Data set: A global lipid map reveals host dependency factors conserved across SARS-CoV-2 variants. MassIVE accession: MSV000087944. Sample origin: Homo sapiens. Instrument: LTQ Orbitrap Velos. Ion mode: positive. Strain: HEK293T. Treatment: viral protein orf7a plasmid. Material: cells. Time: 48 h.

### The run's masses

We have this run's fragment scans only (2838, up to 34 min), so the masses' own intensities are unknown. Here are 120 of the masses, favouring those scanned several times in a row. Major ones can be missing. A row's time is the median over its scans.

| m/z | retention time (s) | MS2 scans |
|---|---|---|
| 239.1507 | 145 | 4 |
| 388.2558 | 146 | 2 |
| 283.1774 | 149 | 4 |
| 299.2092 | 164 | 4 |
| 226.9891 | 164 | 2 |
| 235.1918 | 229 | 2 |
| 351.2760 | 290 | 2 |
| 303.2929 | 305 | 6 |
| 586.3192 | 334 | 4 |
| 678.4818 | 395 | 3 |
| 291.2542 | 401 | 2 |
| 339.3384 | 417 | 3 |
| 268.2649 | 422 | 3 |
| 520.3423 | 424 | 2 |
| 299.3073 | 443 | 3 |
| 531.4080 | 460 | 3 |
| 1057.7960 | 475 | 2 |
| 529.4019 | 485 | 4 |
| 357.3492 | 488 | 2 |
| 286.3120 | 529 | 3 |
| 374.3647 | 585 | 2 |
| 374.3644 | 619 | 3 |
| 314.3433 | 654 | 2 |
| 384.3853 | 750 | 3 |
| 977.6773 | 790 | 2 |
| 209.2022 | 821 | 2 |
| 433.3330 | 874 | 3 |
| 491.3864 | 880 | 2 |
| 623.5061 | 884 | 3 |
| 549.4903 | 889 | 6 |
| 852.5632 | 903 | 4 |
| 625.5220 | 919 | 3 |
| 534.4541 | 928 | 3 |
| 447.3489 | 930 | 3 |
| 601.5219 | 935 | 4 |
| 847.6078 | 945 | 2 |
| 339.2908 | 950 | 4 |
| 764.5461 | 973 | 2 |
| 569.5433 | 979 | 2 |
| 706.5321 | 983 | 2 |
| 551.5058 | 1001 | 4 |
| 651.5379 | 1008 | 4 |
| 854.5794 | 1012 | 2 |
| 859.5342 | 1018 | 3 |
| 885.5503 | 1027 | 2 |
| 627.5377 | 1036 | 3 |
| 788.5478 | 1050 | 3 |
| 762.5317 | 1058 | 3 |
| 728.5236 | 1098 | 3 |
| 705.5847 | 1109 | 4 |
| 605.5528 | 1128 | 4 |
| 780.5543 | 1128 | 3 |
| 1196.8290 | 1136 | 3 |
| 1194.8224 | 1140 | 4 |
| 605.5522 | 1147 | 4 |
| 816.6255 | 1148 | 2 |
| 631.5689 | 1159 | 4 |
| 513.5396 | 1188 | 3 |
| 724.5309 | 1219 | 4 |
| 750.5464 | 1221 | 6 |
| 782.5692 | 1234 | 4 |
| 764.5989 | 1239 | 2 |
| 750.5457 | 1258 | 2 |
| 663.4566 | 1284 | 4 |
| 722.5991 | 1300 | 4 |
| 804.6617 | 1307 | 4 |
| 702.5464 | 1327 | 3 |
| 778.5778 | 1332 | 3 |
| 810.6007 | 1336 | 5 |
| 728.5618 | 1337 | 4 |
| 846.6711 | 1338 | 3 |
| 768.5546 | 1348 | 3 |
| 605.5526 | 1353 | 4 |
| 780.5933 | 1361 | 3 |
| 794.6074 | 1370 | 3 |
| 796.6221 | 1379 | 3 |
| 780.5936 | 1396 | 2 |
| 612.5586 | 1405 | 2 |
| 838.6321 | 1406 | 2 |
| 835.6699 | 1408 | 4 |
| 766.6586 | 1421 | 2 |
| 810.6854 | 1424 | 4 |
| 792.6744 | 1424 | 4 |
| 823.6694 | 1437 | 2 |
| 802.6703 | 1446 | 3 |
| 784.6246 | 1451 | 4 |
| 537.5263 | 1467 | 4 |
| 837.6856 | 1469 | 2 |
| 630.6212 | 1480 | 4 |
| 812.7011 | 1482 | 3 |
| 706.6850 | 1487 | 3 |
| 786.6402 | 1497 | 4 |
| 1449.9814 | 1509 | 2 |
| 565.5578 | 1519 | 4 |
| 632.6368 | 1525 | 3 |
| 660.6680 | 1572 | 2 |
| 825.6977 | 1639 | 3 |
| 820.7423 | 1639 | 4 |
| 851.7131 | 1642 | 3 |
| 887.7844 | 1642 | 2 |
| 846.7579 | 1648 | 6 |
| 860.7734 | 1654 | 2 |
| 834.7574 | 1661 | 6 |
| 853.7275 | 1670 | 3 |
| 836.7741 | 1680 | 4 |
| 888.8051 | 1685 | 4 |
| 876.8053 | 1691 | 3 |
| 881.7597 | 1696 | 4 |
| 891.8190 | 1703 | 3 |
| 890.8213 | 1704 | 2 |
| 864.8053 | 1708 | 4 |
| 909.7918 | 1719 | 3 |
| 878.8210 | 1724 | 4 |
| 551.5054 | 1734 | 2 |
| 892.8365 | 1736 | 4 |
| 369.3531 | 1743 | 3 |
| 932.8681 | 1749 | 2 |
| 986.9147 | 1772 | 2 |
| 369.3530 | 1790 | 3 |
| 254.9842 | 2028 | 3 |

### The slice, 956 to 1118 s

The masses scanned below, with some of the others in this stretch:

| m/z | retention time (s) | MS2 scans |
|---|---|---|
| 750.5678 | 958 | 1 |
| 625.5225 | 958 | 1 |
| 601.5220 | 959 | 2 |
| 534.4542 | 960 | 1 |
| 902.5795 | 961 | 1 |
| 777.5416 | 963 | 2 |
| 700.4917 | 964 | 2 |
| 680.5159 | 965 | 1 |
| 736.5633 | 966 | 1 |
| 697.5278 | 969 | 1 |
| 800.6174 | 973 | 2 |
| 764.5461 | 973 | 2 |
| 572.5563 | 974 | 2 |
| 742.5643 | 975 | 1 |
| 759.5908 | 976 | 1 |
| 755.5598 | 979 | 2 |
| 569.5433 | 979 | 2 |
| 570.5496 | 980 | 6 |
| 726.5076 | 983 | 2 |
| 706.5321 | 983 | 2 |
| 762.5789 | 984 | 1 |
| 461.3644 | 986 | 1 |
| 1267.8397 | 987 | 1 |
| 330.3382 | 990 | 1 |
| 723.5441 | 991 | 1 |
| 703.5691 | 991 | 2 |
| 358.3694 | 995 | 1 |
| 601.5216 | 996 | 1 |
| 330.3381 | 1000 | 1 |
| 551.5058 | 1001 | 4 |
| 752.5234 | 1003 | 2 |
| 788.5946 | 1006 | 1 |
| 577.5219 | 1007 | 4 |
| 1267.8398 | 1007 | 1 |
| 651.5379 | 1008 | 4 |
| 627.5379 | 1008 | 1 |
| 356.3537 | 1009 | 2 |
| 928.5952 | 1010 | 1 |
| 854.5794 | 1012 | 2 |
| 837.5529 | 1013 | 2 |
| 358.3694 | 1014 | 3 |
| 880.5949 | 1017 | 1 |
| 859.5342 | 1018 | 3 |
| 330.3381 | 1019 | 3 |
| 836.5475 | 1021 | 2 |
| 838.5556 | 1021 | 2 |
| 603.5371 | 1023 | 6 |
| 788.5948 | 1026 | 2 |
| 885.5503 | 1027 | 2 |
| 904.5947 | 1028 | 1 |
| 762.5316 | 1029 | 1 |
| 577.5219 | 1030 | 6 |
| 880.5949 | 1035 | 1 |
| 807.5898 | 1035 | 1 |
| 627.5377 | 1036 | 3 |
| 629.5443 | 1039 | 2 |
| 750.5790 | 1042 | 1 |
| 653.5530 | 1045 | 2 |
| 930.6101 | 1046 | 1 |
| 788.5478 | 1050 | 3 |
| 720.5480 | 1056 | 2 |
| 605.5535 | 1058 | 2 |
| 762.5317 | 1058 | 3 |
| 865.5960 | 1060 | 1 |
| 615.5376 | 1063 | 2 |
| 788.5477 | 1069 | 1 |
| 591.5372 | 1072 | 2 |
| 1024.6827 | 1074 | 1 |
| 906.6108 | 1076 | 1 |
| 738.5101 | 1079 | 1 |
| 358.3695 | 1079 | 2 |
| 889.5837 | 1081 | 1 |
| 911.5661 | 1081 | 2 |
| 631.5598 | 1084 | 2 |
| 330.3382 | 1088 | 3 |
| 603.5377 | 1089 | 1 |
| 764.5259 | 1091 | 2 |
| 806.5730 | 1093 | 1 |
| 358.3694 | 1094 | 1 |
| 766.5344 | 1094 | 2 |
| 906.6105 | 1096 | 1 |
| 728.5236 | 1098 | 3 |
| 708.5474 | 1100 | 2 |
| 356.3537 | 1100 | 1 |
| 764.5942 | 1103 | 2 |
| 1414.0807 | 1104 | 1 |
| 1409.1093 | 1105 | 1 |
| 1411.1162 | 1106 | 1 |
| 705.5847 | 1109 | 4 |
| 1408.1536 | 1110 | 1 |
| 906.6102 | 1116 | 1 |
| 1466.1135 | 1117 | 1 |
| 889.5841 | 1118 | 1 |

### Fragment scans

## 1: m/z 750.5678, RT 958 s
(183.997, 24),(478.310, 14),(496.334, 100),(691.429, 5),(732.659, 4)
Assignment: Best ion formula, uncertain: C40H81NO9P+. A better scan would help confirm this. Some main peaks are unassigned, so the spectrum may be mixed.

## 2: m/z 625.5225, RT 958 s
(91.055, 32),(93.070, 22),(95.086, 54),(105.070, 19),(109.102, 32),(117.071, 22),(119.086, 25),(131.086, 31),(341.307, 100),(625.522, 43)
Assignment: Best ion formula, uncertain: C41H69O4+.
Fragment ions:
- 91.055: C7H7+
- 93.070: C7H9+
- 95.086: C7H11+
- 105.070: C8H9+
- 109.102: C8H13+
- 117.071: C9H9+
- 119.086: C9H11+
- 131.086: C10H11+
- 341.307: C21H41O3+
- 625.522: precursor

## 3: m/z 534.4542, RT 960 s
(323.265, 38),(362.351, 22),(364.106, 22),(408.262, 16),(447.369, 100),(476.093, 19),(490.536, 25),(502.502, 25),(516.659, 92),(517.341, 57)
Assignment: Best ion formula, uncertain: C33H60NO4+. A better scan would help confirm this. Some main peaks are unassigned, so the spectrum may be mixed.

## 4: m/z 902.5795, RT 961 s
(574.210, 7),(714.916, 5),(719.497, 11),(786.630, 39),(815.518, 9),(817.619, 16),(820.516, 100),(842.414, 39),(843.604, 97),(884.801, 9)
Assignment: Best ion formula, uncertain: C47H85NO13P+. A better scan would help confirm this.

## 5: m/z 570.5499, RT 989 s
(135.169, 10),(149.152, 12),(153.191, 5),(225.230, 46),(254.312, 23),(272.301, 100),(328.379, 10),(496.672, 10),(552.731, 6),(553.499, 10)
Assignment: Best ion formula, uncertain: C35H72NO4+. A better scan would help confirm this. Some main peaks are unassigned, so the spectrum may be mixed.

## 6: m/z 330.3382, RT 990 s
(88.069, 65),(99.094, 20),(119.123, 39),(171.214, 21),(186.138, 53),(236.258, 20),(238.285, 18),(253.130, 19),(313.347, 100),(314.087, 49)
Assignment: Composition C20H44NO2+; not identified further. Some main peaks are unassigned, so the spectrum may be mixed.

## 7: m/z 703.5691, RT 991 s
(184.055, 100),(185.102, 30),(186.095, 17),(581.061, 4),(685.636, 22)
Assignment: Best ion formula, uncertain: C47H75O4+. A better scan would help confirm this. Some main peaks are unassigned, so the spectrum may be mixed.

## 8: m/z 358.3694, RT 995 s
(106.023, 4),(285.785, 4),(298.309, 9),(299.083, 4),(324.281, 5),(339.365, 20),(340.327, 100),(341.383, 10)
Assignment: Best ion formula, uncertain: C22H48NO2+. Some main peaks are unassigned, so the spectrum may be mixed.

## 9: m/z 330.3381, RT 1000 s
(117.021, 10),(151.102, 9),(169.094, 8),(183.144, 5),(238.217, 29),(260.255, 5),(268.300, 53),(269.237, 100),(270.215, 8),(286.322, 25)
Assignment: Composition C20H44NO2+; not identified further. Some main peaks are unassigned, so the spectrum may be mixed.

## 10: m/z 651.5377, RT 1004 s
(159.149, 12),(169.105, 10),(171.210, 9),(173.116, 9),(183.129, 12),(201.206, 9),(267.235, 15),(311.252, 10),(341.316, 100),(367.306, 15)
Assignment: Best ion formula, uncertain: C43H71O4+. A better scan would help confirm this. Some main peaks are unassigned, so the spectrum may be mixed.

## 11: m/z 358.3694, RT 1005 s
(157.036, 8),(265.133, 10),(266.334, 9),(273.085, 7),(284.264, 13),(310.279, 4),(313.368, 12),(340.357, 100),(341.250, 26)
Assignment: Best ion formula, uncertain: C22H48NO2+. A better scan would help confirm this.

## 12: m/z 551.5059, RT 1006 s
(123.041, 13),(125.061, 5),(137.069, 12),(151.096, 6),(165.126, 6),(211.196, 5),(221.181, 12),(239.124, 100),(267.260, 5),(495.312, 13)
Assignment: Best ion formula, uncertain: C35H67O4+. A better scan would help confirm this. Some main peaks are unassigned, so the spectrum may be mixed.

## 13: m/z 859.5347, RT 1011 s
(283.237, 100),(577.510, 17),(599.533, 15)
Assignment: Best ion formula, uncertain: C43H81NaO13P+. A better scan would help confirm this.

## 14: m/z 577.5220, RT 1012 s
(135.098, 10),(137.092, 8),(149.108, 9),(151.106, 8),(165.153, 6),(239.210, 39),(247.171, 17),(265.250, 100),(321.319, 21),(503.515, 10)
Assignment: Best ion formula, uncertain: C37H69O4+. A better scan would help confirm this.

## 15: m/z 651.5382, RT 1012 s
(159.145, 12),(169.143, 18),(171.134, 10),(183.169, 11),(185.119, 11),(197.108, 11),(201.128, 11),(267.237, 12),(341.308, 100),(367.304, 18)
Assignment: Best ion formula, uncertain: C43H71O4+.
Fragment ions:
- 201.128: C14H17O+
- 341.308: C21H41O3+

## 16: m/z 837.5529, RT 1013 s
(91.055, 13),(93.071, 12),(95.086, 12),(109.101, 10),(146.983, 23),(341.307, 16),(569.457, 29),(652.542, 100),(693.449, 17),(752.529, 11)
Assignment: Composition C46H79NO10P+; not identified further. What was isolated is the M+1 isotope of that ion.

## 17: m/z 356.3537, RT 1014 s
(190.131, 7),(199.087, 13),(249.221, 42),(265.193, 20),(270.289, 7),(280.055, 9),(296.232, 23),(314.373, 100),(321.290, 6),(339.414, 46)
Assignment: Best ion formula, uncertain: C22H46NO2+. Some main peaks are unassigned, so the spectrum may be mixed.

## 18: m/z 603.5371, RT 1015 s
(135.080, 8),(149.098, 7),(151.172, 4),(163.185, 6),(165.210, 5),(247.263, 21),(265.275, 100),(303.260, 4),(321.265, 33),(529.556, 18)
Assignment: Best ion formula, uncertain: C39H71O4+. Some main peaks are unassigned, so the spectrum may be mixed.

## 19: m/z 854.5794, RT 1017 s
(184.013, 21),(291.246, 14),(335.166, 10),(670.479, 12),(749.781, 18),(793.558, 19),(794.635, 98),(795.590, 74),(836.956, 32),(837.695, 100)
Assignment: Best ion formula, uncertain: C43H85NO13P+. A better scan would help confirm this. Some main peaks are unassigned, so the spectrum may be mixed.

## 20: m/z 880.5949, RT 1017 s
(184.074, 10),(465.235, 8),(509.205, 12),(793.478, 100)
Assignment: Best ion formula, uncertain: C45H87NO13P+. A better scan would help confirm this.

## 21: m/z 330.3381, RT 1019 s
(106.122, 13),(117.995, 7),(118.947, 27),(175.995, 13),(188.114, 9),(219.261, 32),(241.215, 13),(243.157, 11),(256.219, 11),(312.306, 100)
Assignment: Best ion formula, uncertain: C20H44NO2+. Some main peaks are unassigned, so the spectrum may be mixed.

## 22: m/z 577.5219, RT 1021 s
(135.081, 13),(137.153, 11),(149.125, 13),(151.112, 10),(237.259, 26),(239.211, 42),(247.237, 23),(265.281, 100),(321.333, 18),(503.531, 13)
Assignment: Best ion formula, uncertain: C37H69O4+. Some main peaks are unassigned, so the spectrum may be mixed.

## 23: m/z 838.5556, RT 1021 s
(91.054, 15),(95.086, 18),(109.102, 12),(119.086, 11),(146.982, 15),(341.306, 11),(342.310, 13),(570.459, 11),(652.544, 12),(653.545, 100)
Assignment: Tentatively the lipid PS 40:6 (C46H78NO10P, [M+H]+). What was isolated is the M+2 isotope of that ion. (p = 0.63)

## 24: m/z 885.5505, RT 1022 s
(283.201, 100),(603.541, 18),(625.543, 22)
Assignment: Best ion formula, uncertain: C45H83NaO13P+. A better scan would help confirm this.

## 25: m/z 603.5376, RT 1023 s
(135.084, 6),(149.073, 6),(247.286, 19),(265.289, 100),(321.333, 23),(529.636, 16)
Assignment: Best ion formula, uncertain: C39H71O4+. A better scan would help confirm this.

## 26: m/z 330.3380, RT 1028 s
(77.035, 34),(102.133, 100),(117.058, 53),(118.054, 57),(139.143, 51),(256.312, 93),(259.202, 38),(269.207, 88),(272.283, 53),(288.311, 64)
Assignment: Best ion formula, uncertain: C20H44NO2+. Some main peaks are unassigned, so the spectrum may be mixed.

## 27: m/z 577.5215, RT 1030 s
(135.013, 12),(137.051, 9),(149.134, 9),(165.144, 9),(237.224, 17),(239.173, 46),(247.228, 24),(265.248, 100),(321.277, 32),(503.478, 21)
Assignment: Best ion formula, uncertain: C37H69O4+. Some main peaks are unassigned, so the spectrum may be mixed.

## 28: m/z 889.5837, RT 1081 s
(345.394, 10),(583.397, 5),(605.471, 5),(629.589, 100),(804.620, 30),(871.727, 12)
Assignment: Tentatively the lipid PI 38:3 (C47H85O13P, [M+H]+). A better scan would help confirm this. (p = 0.69).
Fragment ions:
- 605.471: C37H66O4P+
- 629.589: C42H77O3+

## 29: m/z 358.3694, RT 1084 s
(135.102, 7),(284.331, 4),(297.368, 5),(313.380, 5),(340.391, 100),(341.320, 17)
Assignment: Composition C22H48NO2+; not identified further. Some main peaks are unassigned, so the spectrum may be mixed.

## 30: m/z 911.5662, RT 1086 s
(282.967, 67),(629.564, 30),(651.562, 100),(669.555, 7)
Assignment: Appears at about the same time as scan 28, and together they fit one molecule, C47H85O13P, as [M+H]+ there and [M+Na]+ here. Tentatively the lipid PI 38:3 (C47H85O13P, [M+Na]+). A better scan would help confirm this. (p = 0.69)

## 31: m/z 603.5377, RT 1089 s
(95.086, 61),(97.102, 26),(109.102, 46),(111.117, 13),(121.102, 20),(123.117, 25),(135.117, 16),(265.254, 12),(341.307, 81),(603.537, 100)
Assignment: C39H71O4+; most likely C39H72O5 as [M+H-H2O]+. No structure assigned. (p = 0.88). Class: Glycerolipids.
Fragment ions:
- 95.086: C7H11+
- 97.102: C7H13+
- 109.102: C8H13+
- 111.117: C8H15+
- 121.102: C9H13+
- 123.117: C9H15+
- 135.117: C10H15+
- 265.254: C18H33O+
- 341.307: C21H41O3+
- 603.537: precursor

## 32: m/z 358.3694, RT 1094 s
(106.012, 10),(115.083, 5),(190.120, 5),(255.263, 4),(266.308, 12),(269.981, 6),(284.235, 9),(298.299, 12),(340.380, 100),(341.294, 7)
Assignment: Best ion formula, uncertain: C22H48NO2+.

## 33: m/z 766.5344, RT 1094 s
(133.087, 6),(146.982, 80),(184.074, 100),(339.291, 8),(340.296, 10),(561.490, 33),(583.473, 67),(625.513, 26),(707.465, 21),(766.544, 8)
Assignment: Small ions: 133.087 C6H13O3+. Formula: undetermined. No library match.

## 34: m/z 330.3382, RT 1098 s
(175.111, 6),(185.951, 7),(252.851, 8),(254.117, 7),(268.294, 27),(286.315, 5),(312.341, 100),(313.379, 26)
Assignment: Best ion formula, uncertain: C20H44NO2+. Some main peaks are unassigned, so the spectrum may be mixed.

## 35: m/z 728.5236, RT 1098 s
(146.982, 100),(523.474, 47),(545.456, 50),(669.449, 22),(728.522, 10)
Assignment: C38H76NNaO8P+; most likely C38H76NO8P as [M+Na]+. No structure assigned. (p = 0.90). Class: Glycerophospholipids.
Fragment ions:
- 146.982: C2H5NaO4P+
- 523.474: C33H63O4+
- 545.456: C33H62NaO4+
- 669.449: C35H67NaO8P+
- 728.522: precursor

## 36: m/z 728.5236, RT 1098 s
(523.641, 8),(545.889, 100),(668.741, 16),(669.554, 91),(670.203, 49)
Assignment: Composition C38H76NNaO8P+; not identified further. A better scan would help confirm this. Some main peaks are unassigned, so the spectrum may be mixed.

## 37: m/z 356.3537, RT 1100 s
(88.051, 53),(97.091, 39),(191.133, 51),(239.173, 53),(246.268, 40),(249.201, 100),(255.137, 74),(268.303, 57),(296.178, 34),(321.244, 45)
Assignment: Composition C22H46NO2+; not identified further. Some main peaks are unassigned, so the spectrum may be mixed.

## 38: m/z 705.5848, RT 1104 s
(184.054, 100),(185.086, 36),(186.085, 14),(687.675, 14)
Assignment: Best ion formula, uncertain: C47H77O4+. A better scan would help confirm this. Some main peaks are unassigned, so the spectrum may be mixed.

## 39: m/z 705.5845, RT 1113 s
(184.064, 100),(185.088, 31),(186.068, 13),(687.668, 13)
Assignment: Best ion formula, uncertain: C47H77O4+. A better scan would help confirm this. Some main peaks are unassigned, so the spectrum may be mixed.

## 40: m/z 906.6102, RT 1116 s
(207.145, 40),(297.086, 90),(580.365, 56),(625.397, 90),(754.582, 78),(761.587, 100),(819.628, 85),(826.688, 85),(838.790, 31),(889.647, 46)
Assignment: Best ion formula, uncertain: C47H89NO13P+. Another ion of the same compound would help confirm this.

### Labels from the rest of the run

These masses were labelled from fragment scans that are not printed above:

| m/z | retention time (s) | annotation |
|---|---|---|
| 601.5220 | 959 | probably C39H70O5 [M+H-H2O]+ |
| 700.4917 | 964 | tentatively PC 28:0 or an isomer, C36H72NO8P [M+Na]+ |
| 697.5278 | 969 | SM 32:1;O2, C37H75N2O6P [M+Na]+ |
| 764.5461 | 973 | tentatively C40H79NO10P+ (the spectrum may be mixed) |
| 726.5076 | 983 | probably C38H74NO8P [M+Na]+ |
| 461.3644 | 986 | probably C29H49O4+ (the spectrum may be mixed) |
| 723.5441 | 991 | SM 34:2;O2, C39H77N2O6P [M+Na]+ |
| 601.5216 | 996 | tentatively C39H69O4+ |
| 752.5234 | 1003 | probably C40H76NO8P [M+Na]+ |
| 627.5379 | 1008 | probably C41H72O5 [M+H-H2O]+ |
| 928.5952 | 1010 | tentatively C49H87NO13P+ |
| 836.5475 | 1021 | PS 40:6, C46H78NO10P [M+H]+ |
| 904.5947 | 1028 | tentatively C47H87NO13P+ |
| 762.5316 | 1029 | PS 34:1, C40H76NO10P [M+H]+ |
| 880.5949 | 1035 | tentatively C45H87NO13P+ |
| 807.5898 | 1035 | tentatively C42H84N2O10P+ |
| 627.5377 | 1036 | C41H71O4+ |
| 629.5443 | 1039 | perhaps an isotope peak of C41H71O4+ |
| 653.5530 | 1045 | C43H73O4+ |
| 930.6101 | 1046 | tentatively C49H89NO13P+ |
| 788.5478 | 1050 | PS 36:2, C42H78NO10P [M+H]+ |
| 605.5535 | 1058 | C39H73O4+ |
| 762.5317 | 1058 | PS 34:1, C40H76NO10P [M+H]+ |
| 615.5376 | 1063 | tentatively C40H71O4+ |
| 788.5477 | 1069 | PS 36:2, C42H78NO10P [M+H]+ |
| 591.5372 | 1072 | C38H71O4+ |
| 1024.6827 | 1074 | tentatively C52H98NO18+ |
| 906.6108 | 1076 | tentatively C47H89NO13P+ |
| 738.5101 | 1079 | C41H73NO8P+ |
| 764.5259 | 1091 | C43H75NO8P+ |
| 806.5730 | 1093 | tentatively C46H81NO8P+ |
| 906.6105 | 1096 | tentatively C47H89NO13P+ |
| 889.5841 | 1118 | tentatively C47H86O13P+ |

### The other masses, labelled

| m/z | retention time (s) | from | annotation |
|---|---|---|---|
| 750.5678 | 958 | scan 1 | tentatively C40H81NO9P+ (the spectrum may be mixed) |
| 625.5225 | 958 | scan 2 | tentatively C41H69O4+ |
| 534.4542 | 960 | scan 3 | tentatively C33H60NO4+ (the spectrum may be mixed) |
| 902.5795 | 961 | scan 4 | tentatively C47H85NO13P+ |
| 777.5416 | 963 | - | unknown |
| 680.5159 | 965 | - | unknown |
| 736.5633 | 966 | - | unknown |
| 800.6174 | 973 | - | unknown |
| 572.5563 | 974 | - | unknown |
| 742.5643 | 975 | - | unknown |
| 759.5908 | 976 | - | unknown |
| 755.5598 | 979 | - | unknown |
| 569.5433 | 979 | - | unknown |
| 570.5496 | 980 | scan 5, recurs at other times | tentatively C35H72NO4+ (the spectrum may be mixed) (perhaps background, or a peak's tail) |
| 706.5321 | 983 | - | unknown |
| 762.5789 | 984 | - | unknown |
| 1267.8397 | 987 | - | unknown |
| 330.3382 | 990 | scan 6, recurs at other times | probably C20H44NO2+ (the spectrum may be mixed) (perhaps background, or a peak's tail) |
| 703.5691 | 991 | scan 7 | tentatively C47H75O4+ (the spectrum may be mixed) |
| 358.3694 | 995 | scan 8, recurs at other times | tentatively C22H48NO2+ (the spectrum may be mixed) (perhaps background, or a peak's tail) |
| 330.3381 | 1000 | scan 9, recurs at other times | probably C20H44NO2+ (the spectrum may be mixed) (perhaps background, or a peak's tail) |
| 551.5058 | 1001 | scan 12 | tentatively C35H67O4+ (the spectrum may be mixed) |
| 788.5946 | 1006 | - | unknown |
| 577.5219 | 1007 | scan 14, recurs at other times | tentatively C37H69O4+ (perhaps background, or a peak's tail) |
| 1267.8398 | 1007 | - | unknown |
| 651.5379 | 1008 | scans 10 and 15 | tentatively C43H71O4+ (the spectrum may be mixed) |
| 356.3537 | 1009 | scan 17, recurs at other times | tentatively C22H46NO2+ (the spectrum may be mixed) (perhaps background, or a peak's tail) |
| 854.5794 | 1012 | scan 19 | tentatively C43H85NO13P+ (the spectrum may be mixed) |
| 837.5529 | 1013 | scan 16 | perhaps an isotope peak of C46H79NO10P+ |
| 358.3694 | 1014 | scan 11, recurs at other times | tentatively C22H48NO2+ (perhaps background, or a peak's tail) |
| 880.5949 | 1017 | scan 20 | tentatively C45H87NO13P+ |
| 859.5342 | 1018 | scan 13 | tentatively C43H81NaO13P+ |
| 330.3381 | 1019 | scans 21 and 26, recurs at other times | tentatively C20H44NO2+ (the spectrum may be mixed) (perhaps background, or a peak's tail) |
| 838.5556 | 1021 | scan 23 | perhaps an isotope peak of C46H79NO10P+ |
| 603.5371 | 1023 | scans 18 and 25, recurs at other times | tentatively C39H71O4+ (the spectrum may be mixed) (perhaps background, or a peak's tail) |
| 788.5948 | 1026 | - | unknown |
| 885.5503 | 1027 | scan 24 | tentatively C45H83NaO13P+ |
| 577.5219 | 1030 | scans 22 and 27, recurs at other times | tentatively C37H69O4+ (the spectrum may be mixed) (perhaps background, or a peak's tail) |
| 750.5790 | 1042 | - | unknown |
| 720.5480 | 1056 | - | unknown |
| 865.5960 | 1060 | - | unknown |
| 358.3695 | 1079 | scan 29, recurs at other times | probably C22H48NO2+ (the spectrum may be mixed) (perhaps background, or a peak's tail) |
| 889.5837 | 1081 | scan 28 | tentatively PI 38:3, C47H85O13P [M+H]+ |
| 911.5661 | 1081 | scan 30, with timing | probably [M+Na]+ of the molecule that gives 889.5837 (tentatively PI 38:3) |
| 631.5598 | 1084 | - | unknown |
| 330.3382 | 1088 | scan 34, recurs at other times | tentatively C20H44NO2+ (the spectrum may be mixed) (perhaps background, or a peak's tail) |
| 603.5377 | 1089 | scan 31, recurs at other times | probably C39H72O5 [M+H-H2O]+ (perhaps background, or a peak's tail) |
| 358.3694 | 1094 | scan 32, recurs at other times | tentatively C22H48NO2+ (perhaps background, or a peak's tail) |
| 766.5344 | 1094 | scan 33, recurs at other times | unknown (perhaps background, or a peak's tail) |
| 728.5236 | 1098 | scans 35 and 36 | probably C38H76NO8P [M+Na]+ |
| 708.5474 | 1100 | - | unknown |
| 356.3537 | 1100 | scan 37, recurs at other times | probably C22H46NO2+ (the spectrum may be mixed) (perhaps background, or a peak's tail) |
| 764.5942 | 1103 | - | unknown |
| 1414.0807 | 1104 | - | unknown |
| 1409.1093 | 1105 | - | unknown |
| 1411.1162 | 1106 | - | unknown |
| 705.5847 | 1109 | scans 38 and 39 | tentatively C47H77O4+ (the spectrum may be mixed) |
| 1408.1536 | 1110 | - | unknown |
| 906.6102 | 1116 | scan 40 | tentatively C47H89NO13P+ |
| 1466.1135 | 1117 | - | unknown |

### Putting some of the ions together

- At 1081 s, 2 masses probably come from one molecule, tentatively PI 38:3 (C47H85O13P): 889.5837 [M+H]+ and 911.5661 [M+Na]+.